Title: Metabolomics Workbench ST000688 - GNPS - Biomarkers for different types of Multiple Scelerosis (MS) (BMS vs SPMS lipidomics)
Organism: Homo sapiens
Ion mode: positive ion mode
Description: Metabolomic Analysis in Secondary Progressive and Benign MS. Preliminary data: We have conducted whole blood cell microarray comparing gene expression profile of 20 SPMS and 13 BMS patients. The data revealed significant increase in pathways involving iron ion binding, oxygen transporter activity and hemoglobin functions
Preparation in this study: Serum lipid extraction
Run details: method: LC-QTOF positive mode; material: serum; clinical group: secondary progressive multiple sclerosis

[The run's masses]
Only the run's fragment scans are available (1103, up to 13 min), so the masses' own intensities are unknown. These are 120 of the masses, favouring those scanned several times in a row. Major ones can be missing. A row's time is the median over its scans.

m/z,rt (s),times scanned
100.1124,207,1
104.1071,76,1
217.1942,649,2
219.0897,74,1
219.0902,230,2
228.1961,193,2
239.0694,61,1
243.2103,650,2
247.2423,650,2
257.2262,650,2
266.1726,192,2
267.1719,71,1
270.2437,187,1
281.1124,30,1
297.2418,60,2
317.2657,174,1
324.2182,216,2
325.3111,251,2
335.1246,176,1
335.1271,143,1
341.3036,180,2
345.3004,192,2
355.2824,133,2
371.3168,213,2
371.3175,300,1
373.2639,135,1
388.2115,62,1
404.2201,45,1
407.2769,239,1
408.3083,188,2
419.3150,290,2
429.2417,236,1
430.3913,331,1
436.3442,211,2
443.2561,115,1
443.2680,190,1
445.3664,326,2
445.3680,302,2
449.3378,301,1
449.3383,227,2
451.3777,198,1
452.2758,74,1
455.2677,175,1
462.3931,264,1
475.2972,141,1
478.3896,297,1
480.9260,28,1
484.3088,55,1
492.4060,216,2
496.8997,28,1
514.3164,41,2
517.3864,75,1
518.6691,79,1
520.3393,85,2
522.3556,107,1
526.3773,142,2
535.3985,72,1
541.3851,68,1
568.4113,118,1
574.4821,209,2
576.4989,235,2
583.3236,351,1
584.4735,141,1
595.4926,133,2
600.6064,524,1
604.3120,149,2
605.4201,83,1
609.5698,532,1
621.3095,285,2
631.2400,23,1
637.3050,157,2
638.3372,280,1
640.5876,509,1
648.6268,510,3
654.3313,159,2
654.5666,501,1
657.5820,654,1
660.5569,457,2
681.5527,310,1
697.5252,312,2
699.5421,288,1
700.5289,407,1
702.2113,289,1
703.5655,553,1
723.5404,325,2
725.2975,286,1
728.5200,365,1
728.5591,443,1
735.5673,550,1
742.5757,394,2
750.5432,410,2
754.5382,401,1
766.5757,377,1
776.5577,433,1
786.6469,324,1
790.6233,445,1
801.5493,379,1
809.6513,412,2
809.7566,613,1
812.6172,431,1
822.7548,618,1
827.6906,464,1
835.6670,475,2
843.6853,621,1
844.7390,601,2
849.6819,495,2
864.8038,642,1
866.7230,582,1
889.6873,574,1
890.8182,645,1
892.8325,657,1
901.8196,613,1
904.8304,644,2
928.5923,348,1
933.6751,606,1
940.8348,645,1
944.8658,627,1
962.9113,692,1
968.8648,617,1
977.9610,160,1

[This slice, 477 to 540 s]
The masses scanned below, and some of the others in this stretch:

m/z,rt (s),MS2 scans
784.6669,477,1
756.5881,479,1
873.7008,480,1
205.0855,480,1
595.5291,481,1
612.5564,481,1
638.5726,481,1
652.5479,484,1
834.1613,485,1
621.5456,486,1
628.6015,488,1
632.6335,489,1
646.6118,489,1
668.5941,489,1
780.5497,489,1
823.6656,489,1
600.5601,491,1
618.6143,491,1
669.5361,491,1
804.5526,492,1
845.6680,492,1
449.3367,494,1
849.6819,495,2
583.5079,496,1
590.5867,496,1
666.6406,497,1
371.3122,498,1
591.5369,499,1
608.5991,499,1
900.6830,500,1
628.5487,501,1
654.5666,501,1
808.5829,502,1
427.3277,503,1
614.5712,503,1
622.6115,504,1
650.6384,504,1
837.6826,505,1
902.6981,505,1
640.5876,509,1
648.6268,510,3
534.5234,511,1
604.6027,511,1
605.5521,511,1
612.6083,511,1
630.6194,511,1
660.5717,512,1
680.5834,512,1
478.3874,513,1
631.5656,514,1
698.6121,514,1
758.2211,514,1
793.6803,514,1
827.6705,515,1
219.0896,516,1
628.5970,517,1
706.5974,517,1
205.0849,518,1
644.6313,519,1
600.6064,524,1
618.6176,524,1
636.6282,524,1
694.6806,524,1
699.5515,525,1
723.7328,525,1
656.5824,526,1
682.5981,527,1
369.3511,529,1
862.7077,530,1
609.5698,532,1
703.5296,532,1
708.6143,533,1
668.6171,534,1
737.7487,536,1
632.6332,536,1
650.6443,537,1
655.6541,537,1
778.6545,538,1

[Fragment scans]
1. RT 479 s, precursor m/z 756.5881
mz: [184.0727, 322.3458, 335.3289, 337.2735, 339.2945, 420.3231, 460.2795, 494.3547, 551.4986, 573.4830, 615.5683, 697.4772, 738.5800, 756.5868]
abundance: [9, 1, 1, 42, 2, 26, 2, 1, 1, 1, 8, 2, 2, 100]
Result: The ion is C43H83NO7P+. (p = 1.00). Likely class: Glycerophospholipids.
Peaks: 756.5868 C43H83NO7P+ precursor; 738.5800 C43H81NO6P+ (H2O lost); 615.5683 C41H75O3+; 420.3231 C22H47NO4P+; 337.2735 C21H37O3+; 184.0727 C5H15NO4P+

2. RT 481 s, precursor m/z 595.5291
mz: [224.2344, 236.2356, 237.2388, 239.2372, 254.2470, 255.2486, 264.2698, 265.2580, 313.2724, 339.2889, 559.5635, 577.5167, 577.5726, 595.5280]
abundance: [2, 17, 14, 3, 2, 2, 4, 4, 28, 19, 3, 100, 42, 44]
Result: Likely formula C37H70O5 ([M+H]+, ion C37H71O5+). (p = 1.00). Likely class: Glycerolipids.
Peaks: 595.5280 C37H71O5+ precursor; 577.5167 C37H69O4+ (H2O lost); 339.2889 C21H39O3+; 313.2724 C19H37O3+

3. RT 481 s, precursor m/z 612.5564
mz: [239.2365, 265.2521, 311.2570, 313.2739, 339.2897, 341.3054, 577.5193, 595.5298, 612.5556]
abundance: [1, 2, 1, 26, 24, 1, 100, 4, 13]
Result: Comes out with scan 2, and together they fit one molecule, C37H70O5, as [M+H]+ there and [M+NH4]+ here. Lipid: DG 16:0_18:1 (C37H70O5, [M+NH4]+).
Peaks: 612.5556 C37H74NO5+ precursor; 577.5193 C37H69O4+ (H2O + NH3 lost); 339.2897 C21H39O3+; 313.2739 C19H37O3+

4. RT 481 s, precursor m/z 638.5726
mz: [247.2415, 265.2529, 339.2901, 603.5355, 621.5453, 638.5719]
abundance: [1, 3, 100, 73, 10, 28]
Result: The fragments point to diacylglycerol: DG 18:1_18:1, C39H72O5, [M+NH4]+.
Peaks: 638.5719 C39H76NO5+ precursor; 621.5453 C39H73O5+ (NH3 lost); 603.5355 C39H71O4+ (H2O + NH3 lost); 339.2901 C21H39O3+

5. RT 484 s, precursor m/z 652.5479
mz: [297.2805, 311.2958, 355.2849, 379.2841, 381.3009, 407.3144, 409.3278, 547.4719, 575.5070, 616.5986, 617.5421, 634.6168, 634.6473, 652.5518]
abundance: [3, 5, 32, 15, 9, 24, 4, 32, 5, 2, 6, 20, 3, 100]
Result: Best ion formula, uncertain: C39H74NO6+.
Peaks: 652.5518 C39H74NO6+ precursor; 547.4719 C35H63O4+; 409.3278 C25H45O4+; 407.3144 C25H43O4+; 381.3009 C23H41O4+; 379.2841 C23H39O4+; 355.2849 C21H39O4+; 311.2958 C20H39O2+

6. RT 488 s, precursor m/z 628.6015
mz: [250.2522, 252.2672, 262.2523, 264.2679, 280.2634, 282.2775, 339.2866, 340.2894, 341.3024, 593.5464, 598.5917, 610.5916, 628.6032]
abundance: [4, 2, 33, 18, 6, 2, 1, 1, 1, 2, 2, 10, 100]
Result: The ion is C42H78NO2+. (p = 0.99).
Peaks: 628.6032 C42H78NO2+ precursor; 610.5916 C42H76NO+ (H2O lost); 598.5917 C41H76NO+ (CH2O lost); 282.2775 C18H36NO+; 280.2634 C18H34NO+; 264.2679 C18H34N+; 262.2523 C18H32N+; 252.2672 C17H34N+; 250.2522 C17H32N+

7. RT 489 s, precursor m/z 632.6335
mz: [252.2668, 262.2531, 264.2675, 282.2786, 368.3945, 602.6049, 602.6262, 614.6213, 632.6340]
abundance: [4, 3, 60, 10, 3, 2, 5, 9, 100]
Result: The fragments point to ceramide: Cer 18:1;O2/24:0, C42H83NO3, [M+H-H2O]+. Double-bond positions are not determined.
Peaks: 632.6340 C42H82NO2+ precursor; 614.6213 C42H80NO+ (H2O lost); 602.6262 C41H80NO+ (CH2O lost); 282.2786 C18H36NO+; 264.2675 C18H34N+; 262.2531 C18H32N+; 252.2668 C17H34N+

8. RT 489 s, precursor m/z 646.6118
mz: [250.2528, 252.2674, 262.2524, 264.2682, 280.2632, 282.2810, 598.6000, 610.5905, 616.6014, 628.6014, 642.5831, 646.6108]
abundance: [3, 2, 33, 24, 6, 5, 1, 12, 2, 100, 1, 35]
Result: Likely formula C42H79NO3 ([M+H]+, ion C42H80NO3+). (p = 0.99). Likely class: Sphingolipids.
Peaks: 646.6108 C42H80NO3+ precursor; 628.6014 C42H78NO2+ (H2O lost); 610.5905 C42H76NO+ (2 H2O lost); 280.2632 C18H34NO+; 264.2682 C18H34N+; 262.2524 C18H32N+

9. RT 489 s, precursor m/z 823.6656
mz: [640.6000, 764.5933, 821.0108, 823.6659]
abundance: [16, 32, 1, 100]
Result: Lipid SM 41:1;O2 (C46H93N2O6P, [M+Na]+); chains and positions are not fixed. (p = 0.95).
Peaks: 823.6659 C46H93N2NaO6P+ precursor; 764.5933 C43H84NNaO6P+ (C3H9N lost)

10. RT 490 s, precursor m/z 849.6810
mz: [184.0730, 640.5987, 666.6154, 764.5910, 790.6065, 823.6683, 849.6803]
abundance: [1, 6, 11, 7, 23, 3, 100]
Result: Lipid SM 43:2;O2 (C48H95N2O6P, [M+Na]+); chains and positions are not fixed. (p = 0.95).
Peaks: 849.6803 C48H95N2NaO6P+ precursor; 790.6065 C45H86NNaO6P+ (C3H9N lost); 764.5910 C43H84NNaO6P+ (C5H11N lost)

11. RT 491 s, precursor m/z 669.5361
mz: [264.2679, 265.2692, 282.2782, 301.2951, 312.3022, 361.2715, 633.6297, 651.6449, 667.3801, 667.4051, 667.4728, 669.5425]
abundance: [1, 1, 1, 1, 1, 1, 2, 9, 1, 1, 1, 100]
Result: Reads as inorganic or metal-containing ion. (p = 0.80)

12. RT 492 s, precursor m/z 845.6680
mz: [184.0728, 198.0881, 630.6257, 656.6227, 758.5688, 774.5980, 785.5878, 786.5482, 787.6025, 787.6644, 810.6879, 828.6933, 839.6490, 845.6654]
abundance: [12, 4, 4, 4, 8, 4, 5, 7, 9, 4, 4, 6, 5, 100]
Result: Unknown.

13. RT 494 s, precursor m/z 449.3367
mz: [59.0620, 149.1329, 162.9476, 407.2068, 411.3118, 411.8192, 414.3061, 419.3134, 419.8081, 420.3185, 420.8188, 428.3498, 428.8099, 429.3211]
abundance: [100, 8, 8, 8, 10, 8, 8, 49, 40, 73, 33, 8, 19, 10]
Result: Best ion formula, uncertain: C26H45N2O4+.

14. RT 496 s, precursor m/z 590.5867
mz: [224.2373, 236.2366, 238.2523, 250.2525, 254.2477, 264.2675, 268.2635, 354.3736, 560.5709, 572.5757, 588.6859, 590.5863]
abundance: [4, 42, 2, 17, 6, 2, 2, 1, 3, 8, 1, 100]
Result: The ion is C39H76NO2+. (p = 0.99). Likely class: Sphingolipids.
Peaks: 590.5863 C39H76NO2+ precursor; 572.5757 C39H74NO+ (H2O lost); 268.2635 C17H34NO+; 264.2675 C18H34N+; 254.2477 C16H32NO+; 250.2525 C17H32N+; 236.2366 C16H30N+; 224.2373 C15H30N+

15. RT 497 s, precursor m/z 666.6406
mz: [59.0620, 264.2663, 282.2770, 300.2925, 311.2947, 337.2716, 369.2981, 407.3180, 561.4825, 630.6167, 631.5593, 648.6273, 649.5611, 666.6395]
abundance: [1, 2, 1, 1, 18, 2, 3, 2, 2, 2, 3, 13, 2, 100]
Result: Likely formula C42H83NO4 ([M+H]+, ion C42H84NO4+). (p = 0.94). Likely class: Sphingolipids.
Peaks: 666.6395 C42H84NO4+ precursor; 648.6273 C42H82NO3+ (H2O lost); 630.6167 C42H80NO2+ (2 H2O lost); 369.2981 C22H41O4+; 337.2716 C21H37O3+; 311.2947 C20H39O2+; 282.2770 C18H36NO+

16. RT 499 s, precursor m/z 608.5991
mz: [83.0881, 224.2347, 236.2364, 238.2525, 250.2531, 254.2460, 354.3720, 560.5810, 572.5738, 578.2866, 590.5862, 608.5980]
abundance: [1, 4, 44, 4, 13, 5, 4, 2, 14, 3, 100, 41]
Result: Tentatively the lipid Cer 39:1;O2 (C39H77NO3, [M+H]+). (p = 0.62).
Peaks: 608.5980 C39H78NO3+ precursor; 590.5862 C39H76NO2+ (H2O lost); 572.5738 C39H74NO+ (2 H2O lost); 254.2460 C16H32NO+; 250.2531 C17H32N+; 238.2525 C16H32N+; 236.2364 C16H30N+

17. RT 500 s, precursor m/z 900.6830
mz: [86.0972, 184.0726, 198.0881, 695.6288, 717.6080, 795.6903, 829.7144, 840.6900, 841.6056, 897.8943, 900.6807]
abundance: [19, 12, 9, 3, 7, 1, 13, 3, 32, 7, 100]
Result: Precursor loses C3H9N to 841.6056. Small ions: 86.0972 C5H12N+.

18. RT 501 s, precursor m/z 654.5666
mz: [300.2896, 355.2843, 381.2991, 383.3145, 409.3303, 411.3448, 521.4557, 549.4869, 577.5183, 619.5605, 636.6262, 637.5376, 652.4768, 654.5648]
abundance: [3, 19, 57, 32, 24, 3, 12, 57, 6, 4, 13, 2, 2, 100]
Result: triacylglycerol; TG 36:1; C39H72O6; [M+NH4]+.
Peaks: 654.5648 C39H76NO6+ precursor; 577.5183 C37H69O4+ (C2H7NO2 lost); 549.4869 C35H65O4+; 521.4557 C33H61O4+; 411.3448 C25H47O4+; 409.3303 C25H45O4+; 383.3145 C23H43O4+; 381.2991 C23H41O4+; 355.2843 C21H39O4+; 300.2896 C18H38NO2+

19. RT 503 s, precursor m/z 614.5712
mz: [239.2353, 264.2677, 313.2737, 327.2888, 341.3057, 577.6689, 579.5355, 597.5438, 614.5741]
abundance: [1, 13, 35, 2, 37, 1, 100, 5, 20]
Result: [M+NH4]+ of DG 16:0_18:0, C37H72O5 (rule-based lipid annotation).
Peaks: 614.5741 C37H76NO5+ precursor; 597.5438 C37H73O5+ (NH3 lost); 579.5355 C37H71O4+ (H2O + NH3 lost); 341.3057 C21H41O3+; 313.2737 C19H37O3+; 264.2677 C18H34N+

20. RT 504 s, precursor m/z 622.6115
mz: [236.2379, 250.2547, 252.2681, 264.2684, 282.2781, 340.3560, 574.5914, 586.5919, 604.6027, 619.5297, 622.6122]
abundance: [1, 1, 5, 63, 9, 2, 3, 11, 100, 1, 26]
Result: [M+H]+ of Cer 18:1;O2/22:0, C40H79NO3 (rule-based lipid annotation).
Peaks: 622.6122 C40H80NO3+ precursor; 604.6027 C40H78NO2+ (H2O lost); 586.5919 C40H76NO+ (2 H2O lost); 282.2781 C18H36NO+; 264.2684 C18H34N+; 252.2681 C17H34N+

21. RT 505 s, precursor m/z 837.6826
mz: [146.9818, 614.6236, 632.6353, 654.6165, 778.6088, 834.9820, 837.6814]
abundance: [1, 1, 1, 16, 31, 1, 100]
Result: Lipid SM 42:1;O2 (C47H95N2O6P, [M+Na]+); chains and positions are not fixed. (p = 0.94).
Peaks: 837.6814 C47H95N2NaO6P+ precursor; 778.6088 C44H86NNaO6P+ (C3H9N lost)

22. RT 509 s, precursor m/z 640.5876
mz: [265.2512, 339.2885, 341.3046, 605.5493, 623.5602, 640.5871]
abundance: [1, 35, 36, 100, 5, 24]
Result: Fragments are those of a diacylglycerol. Mass fits DG 18:0_18:1, C39H74O5, as [M+NH4]+.
Peaks: 640.5871 C39H78NO5+ precursor; 623.5602 C39H75O5+ (NH3 lost); 605.5493 C39H73O4+ (H2O + NH3 lost); 341.3046 C21H41O3+; 339.2885 C21H39O3+

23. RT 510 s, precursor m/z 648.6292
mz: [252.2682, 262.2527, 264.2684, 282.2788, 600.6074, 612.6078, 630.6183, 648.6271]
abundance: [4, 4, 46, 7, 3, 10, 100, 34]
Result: [M+H]+ of Cer 18:1;O2/24:1, C42H81NO3 (rule-based lipid annotation).
Peaks: 648.6271 C42H82NO3+ precursor; 630.6183 C42H80NO2+ (H2O lost); 612.6078 C42H78NO+ (2 H2O lost); 282.2788 C18H36NO+; 264.2684 C18H34N+; 262.2527 C18H32N+; 252.2682 C17H34N+

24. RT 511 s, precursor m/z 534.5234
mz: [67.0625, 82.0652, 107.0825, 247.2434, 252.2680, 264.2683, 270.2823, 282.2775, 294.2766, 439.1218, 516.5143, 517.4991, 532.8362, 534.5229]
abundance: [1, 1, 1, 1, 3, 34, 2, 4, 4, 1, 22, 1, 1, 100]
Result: [M+H-H2O]+ of Cer 18:1;O2/17:0, C35H69NO3 (rule-based lipid annotation).
Peaks: 534.5229 C35H68NO2+ precursor; 516.5143 C35H66NO+ (H2O lost); 282.2775 C18H36NO+; 264.2683 C18H34N+; 252.2680 C17H34N+

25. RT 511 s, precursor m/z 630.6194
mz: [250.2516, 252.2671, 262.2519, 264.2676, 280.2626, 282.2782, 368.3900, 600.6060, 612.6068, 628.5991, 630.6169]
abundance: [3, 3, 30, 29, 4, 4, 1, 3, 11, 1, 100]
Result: Comes out with scan 23, and the two masses fit one molecule, C42H81NO3, as [M+H]+ there and [M+H-H2O]+ here. The ion is then C42H80NO2+.
Peaks: 630.6169 C42H80NO2+ precursor; 612.6068 C42H78NO+ (H2O lost); 600.6060 C41H78NO+ (CH2O lost); 282.2782 C18H36NO+; 280.2626 C18H34NO+; 264.2676 C18H34N+; 262.2519 C18H32N+; 252.2671 C17H34N+; 250.2516 C17H32N+

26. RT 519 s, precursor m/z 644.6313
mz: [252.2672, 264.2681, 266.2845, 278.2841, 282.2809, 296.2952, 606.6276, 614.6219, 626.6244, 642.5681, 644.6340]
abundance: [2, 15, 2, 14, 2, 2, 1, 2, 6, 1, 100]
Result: ceramide; Cer 43:2;O2; C43H83NO3; [M+H-H2O]+.
Peaks: 644.6340 C43H82NO2+ precursor; 626.6244 C43H80NO+ (H2O lost); 614.6219 C42H80NO+ (CH2O lost); 296.2952 C19H38NO+; 278.2841 C19H36N+; 266.2845 C18H36N+; 264.2681 C18H34N+; 252.2672 C17H34N+

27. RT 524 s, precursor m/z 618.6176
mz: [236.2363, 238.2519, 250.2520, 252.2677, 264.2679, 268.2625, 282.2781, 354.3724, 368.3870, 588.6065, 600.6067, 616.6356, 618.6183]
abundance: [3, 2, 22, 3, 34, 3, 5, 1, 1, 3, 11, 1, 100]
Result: The ion is C41H80NO2+. (p = 1.00). Likely class: Sphingolipids.
Peaks: 618.6183 C41H80NO2+ precursor; 600.6067 C41H78NO+ (H2O lost); 588.6065 C40H78NO+ (CH2O lost); 282.2781 C18H36NO+; 268.2625 C17H34NO+; 264.2679 C18H34N+; 252.2677 C17H34N+; 250.2520 C17H32N+; 238.2519 C16H32N+; 236.2363 C16H30N+

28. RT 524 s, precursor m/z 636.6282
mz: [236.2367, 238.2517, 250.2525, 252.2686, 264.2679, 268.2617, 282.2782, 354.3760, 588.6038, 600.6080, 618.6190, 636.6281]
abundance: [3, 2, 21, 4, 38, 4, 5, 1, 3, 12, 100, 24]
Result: Cer 41:1;O2, C41H81NO3, [M+H]+; ceramide by its class-specific fragments.
Peaks: 636.6281 C41H82NO3+ precursor; 618.6190 C41H80NO2+ (H2O lost); 600.6080 C41H78NO+ (2 H2O lost); 282.2782 C18H36NO+; 264.2679 C18H34N+; 250.2525 C17H32N+

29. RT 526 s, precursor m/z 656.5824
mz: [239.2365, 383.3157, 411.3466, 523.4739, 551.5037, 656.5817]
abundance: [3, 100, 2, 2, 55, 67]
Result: Level 3: TG 36:0 | C39H74O6 | [M+NH4]+. Sum composition; the individual chains are not resolved.
Peaks: 656.5817 C39H78NO6+ precursor; 551.5037 C35H67O4+; 383.3157 C23H43O4+

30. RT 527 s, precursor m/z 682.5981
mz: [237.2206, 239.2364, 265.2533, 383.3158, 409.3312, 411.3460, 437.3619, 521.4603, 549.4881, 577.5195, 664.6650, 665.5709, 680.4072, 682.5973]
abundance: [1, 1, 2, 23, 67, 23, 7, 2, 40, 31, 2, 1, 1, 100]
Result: [M+NH4]+ of TG 38:1, C41H76O6 (rule-based lipid annotation). Sum composition; the individual chains are not resolved.
Peaks: 682.5973 C41H80NO6+ precursor; 577.5195 C37H69O4+; 549.4881 C35H65O4+; 437.3619 C27H49O4+; 411.3460 C25H47O4+; 409.3312 C25H45O4+; 383.3158 C23H43O4+

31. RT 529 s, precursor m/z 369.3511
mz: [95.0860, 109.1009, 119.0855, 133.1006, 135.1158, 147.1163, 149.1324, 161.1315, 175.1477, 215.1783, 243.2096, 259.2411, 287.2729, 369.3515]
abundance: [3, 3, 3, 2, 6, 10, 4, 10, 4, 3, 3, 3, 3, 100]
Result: The ion is C27H45+. (p = 1.00). Likely class: Steroids and steroid derivatives.
Peaks: 369.3515 C27H45+ precursor; 287.2729 C21H35+ (C6H10 lost); 259.2411 C19H31+; 243.2096 C18H27+; 215.1783 C16H23+; 175.1477 C13H19+; 161.1315 C12H17+; 149.1324 C11H17+; 147.1163 C11H15+; 135.1158 C10H15+; 133.1006 C10H13+; 119.0855 C9H11+; 109.1009 C8H13+; 95.0860 C7H11+

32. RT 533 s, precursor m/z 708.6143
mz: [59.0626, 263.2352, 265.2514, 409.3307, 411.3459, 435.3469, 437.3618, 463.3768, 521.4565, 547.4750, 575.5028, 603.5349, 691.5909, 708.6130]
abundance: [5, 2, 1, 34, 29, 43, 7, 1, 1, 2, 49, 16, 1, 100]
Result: Level 3: TG 40:2 | C43H78O6 | [M+NH4]+.
Peaks: 708.6130 C43H82NO6+ precursor; 603.5349 C39H71O4+; 575.5028 C37H67O4+; 437.3618 C27H49O4+; 435.3469 C27H47O4+; 411.3459 C25H47O4+; 409.3307 C25H45O4+; 263.2352 C18H31O+

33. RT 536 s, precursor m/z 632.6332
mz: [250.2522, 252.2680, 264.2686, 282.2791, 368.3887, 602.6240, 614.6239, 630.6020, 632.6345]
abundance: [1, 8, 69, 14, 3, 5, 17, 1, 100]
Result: The ion is C42H82NO2+. (p = 1.00). Likely class: Sphingolipids.
Peaks: 632.6345 C42H82NO2+ precursor; 614.6239 C42H80NO+ (H2O lost); 602.6240 C41H80NO+ (CH2O lost); 368.3887 C24H50NO+; 282.2791 C18H36NO+; 264.2686 C18H34N+; 252.2680 C17H34N+

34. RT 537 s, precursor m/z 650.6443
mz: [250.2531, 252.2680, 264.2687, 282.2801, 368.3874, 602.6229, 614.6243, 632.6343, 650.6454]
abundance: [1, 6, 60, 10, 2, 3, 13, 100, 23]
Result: [M+H]+ of Cer 18:1;O2/24:0, C42H83NO3 (rule-based lipid annotation).
Peaks: 650.6454 C42H84NO3+ precursor; 632.6343 C42H82NO2+ (H2O lost); 614.6243 C42H80NO+ (2 H2O lost); 282.2801 C18H36NO+; 264.2687 C18H34N+; 252.2680 C17H34N+

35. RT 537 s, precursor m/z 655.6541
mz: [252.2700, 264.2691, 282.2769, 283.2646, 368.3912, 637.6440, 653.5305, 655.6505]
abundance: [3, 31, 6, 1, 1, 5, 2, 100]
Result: Tentative formulas, best first: C44H83N2O+ 0.11. Precursor loses H2O to 637.6440.

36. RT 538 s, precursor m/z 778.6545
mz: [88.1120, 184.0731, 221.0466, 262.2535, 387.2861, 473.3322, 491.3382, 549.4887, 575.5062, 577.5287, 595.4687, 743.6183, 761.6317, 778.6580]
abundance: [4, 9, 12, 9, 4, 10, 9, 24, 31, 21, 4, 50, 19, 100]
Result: Precursor loses H2O + NH3 to 743.6183. Small ions: 88.1120 C5H14N+.

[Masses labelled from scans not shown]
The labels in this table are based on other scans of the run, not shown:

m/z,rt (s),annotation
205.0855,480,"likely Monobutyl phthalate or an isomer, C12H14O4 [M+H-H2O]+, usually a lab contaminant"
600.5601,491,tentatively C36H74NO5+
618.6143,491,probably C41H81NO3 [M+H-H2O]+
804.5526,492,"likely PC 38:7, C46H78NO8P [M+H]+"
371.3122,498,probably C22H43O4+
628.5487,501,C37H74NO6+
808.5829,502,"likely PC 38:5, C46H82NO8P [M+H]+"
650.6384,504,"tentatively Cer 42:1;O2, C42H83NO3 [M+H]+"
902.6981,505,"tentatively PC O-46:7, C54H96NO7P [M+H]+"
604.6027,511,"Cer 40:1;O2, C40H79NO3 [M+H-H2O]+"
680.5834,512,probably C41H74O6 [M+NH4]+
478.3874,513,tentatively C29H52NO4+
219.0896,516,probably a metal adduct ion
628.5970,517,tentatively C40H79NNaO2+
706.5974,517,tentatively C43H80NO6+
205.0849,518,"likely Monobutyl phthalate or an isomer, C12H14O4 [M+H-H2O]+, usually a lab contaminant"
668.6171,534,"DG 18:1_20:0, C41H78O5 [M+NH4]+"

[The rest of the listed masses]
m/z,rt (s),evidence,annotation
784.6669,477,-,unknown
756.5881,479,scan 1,C43H83NO7P+
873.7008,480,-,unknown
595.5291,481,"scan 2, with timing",probably [M+H]+ of the molecule that gives 612.5564 (DG 16:0_18:1)
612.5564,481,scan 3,"DG 16:0_18:1, C37H70O5 [M+NH4]+"
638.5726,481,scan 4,"DG 18:1_18:1, C39H72O5 [M+NH4]+"
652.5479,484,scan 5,tentatively C39H74NO6+
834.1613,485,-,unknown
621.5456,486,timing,probably [M+H]+ of the molecule that gives 638.5726 (DG 18:1_18:1)
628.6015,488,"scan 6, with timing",probably [M+H-H2O]+ of the molecule that gives 646.6118 (C42H79NO3)
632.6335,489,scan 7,"Cer 18:1;O2/24:0, C42H83NO3 [M+H-H2O]+"
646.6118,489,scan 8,probably C42H79NO3 [M+H]+
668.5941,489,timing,probably [M+Na]+ of the molecule that gives 646.6118 (C42H79NO3)
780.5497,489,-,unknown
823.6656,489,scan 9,"SM 41:1;O2, C46H93N2O6P [M+Na]+"
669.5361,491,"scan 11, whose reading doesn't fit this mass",unknown
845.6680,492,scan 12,unknown
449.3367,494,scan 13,tentatively C26H45N2O4+
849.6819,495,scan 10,"SM 43:2;O2, C48H95N2O6P [M+Na]+"
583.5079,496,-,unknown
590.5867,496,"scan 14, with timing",probably [M+H-H2O]+ of the molecule that gives 608.5991 (tentatively Cer 39:1;O2)
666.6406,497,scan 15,probably C42H83NO4 [M+H]+
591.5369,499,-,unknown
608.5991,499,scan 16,"tentatively Cer 39:1;O2, C39H77NO3 [M+H]+"
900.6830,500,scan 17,unknown
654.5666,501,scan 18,"TG 36:1, C39H72O6 [M+NH4]+"
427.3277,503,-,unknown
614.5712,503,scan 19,"DG 16:0_18:0, C37H72O5 [M+NH4]+"
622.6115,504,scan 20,"Cer 18:1;O2/22:0, C40H79NO3 [M+H]+"
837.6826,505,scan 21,"SM 42:1;O2, C47H95N2O6P [M+Na]+"
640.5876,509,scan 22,"DG 18:0_18:1, C39H74O5 [M+NH4]+"
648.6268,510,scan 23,"Cer 18:1;O2/24:1, C42H81NO3 [M+H]+"
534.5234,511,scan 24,"Cer 18:1;O2/17:0, C35H69NO3 [M+H-H2O]+"
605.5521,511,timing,probably [M+H-H2O]+ of the molecule that gives 640.5876 (DG 18:0_18:1)
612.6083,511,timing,probably [M+H-2H2O]+ of the molecule that gives 648.6268 (Cer 18:1;O2/24:1)
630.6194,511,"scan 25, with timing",probably [M+H-H2O]+ of the molecule that gives 648.6268 (Cer 18:1;O2/24:1)
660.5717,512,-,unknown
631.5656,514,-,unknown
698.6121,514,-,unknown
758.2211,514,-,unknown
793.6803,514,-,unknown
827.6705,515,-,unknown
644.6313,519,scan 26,"Cer 43:2;O2, C43H83NO3 [M+H-H2O]+"
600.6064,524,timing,probably [M+H-2H2O]+ of the molecule that gives 636.6282 (Cer 41:1;O2)
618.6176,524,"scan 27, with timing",probably [M+H-H2O]+ of the molecule that gives 636.6282 (Cer 41:1;O2)
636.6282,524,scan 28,"Cer 41:1;O2, C41H81NO3 [M+H]+"
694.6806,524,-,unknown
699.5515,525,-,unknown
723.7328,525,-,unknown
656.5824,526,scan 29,"TG 36:0, C39H74O6 [M+NH4]+"
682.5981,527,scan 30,"TG 38:1, C41H76O6 [M+NH4]+"
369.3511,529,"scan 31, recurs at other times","C27H45+ (perhaps background, or a peak's tail)"
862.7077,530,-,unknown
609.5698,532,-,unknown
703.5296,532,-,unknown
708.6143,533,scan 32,"TG 40:2, C43H78O6 [M+NH4]+"
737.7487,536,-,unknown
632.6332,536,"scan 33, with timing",probably [M+H-H2O]+ of the molecule that gives 650.6443 (Cer 18:1;O2/24:0)
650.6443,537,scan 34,"Cer 18:1;O2/24:0, C42H83NO3 [M+H]+"
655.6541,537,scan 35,unknown
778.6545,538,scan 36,unknown

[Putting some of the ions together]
- At 481 s, 2 masses probably come from one molecule, DG 16:0_18:1 (C37H70O5): 612.5564 [M+NH4]+ and 595.5291 [M+H]+.
- At 481 s, 2 masses probably come from one molecule, DG 18:1_18:1 (C39H72O5): 638.5726 [M+NH4]+ and 621.5456 [M+H]+.
- At 489 s, 3 masses probably come from one molecule, C42H79NO3: 646.6118 [M+H]+, 668.5941 [M+Na]+ and 628.6015 [M+H-H2O]+.
- At 499 s, 2 masses probably come from one molecule, tentatively Cer 39:1;O2 (C39H77NO3): 608.5991 [M+H]+ and 590.5867 [M+H-H2O]+.
- At 509 s, 2 masses probably come from one molecule, DG 18:0_18:1 (C39H74O5): 640.5876 [M+NH4]+ and 605.5521 [M+H-H2O]+.
- At 510 s, 3 masses probably come from one molecule, Cer 18:1;O2/24:1 (C42H81NO3): 648.6268 [M+H]+, 630.6194 [M+H-H2O]+ and 612.6083 [M+H-2H2O]+.
- At 524 s, 3 masses probably come from one molecule, Cer 41:1;O2 (C41H81NO3): 636.6282 [M+H]+, 618.6176 [M+H-H2O]+ and 600.6064 [M+H-2H2O]+.
- At 537 s, 2 masses probably come from one molecule, Cer 18:1;O2/24:0 (C42H83NO3): 650.6443 [M+H]+ and 632.6332 [M+H-H2O]+.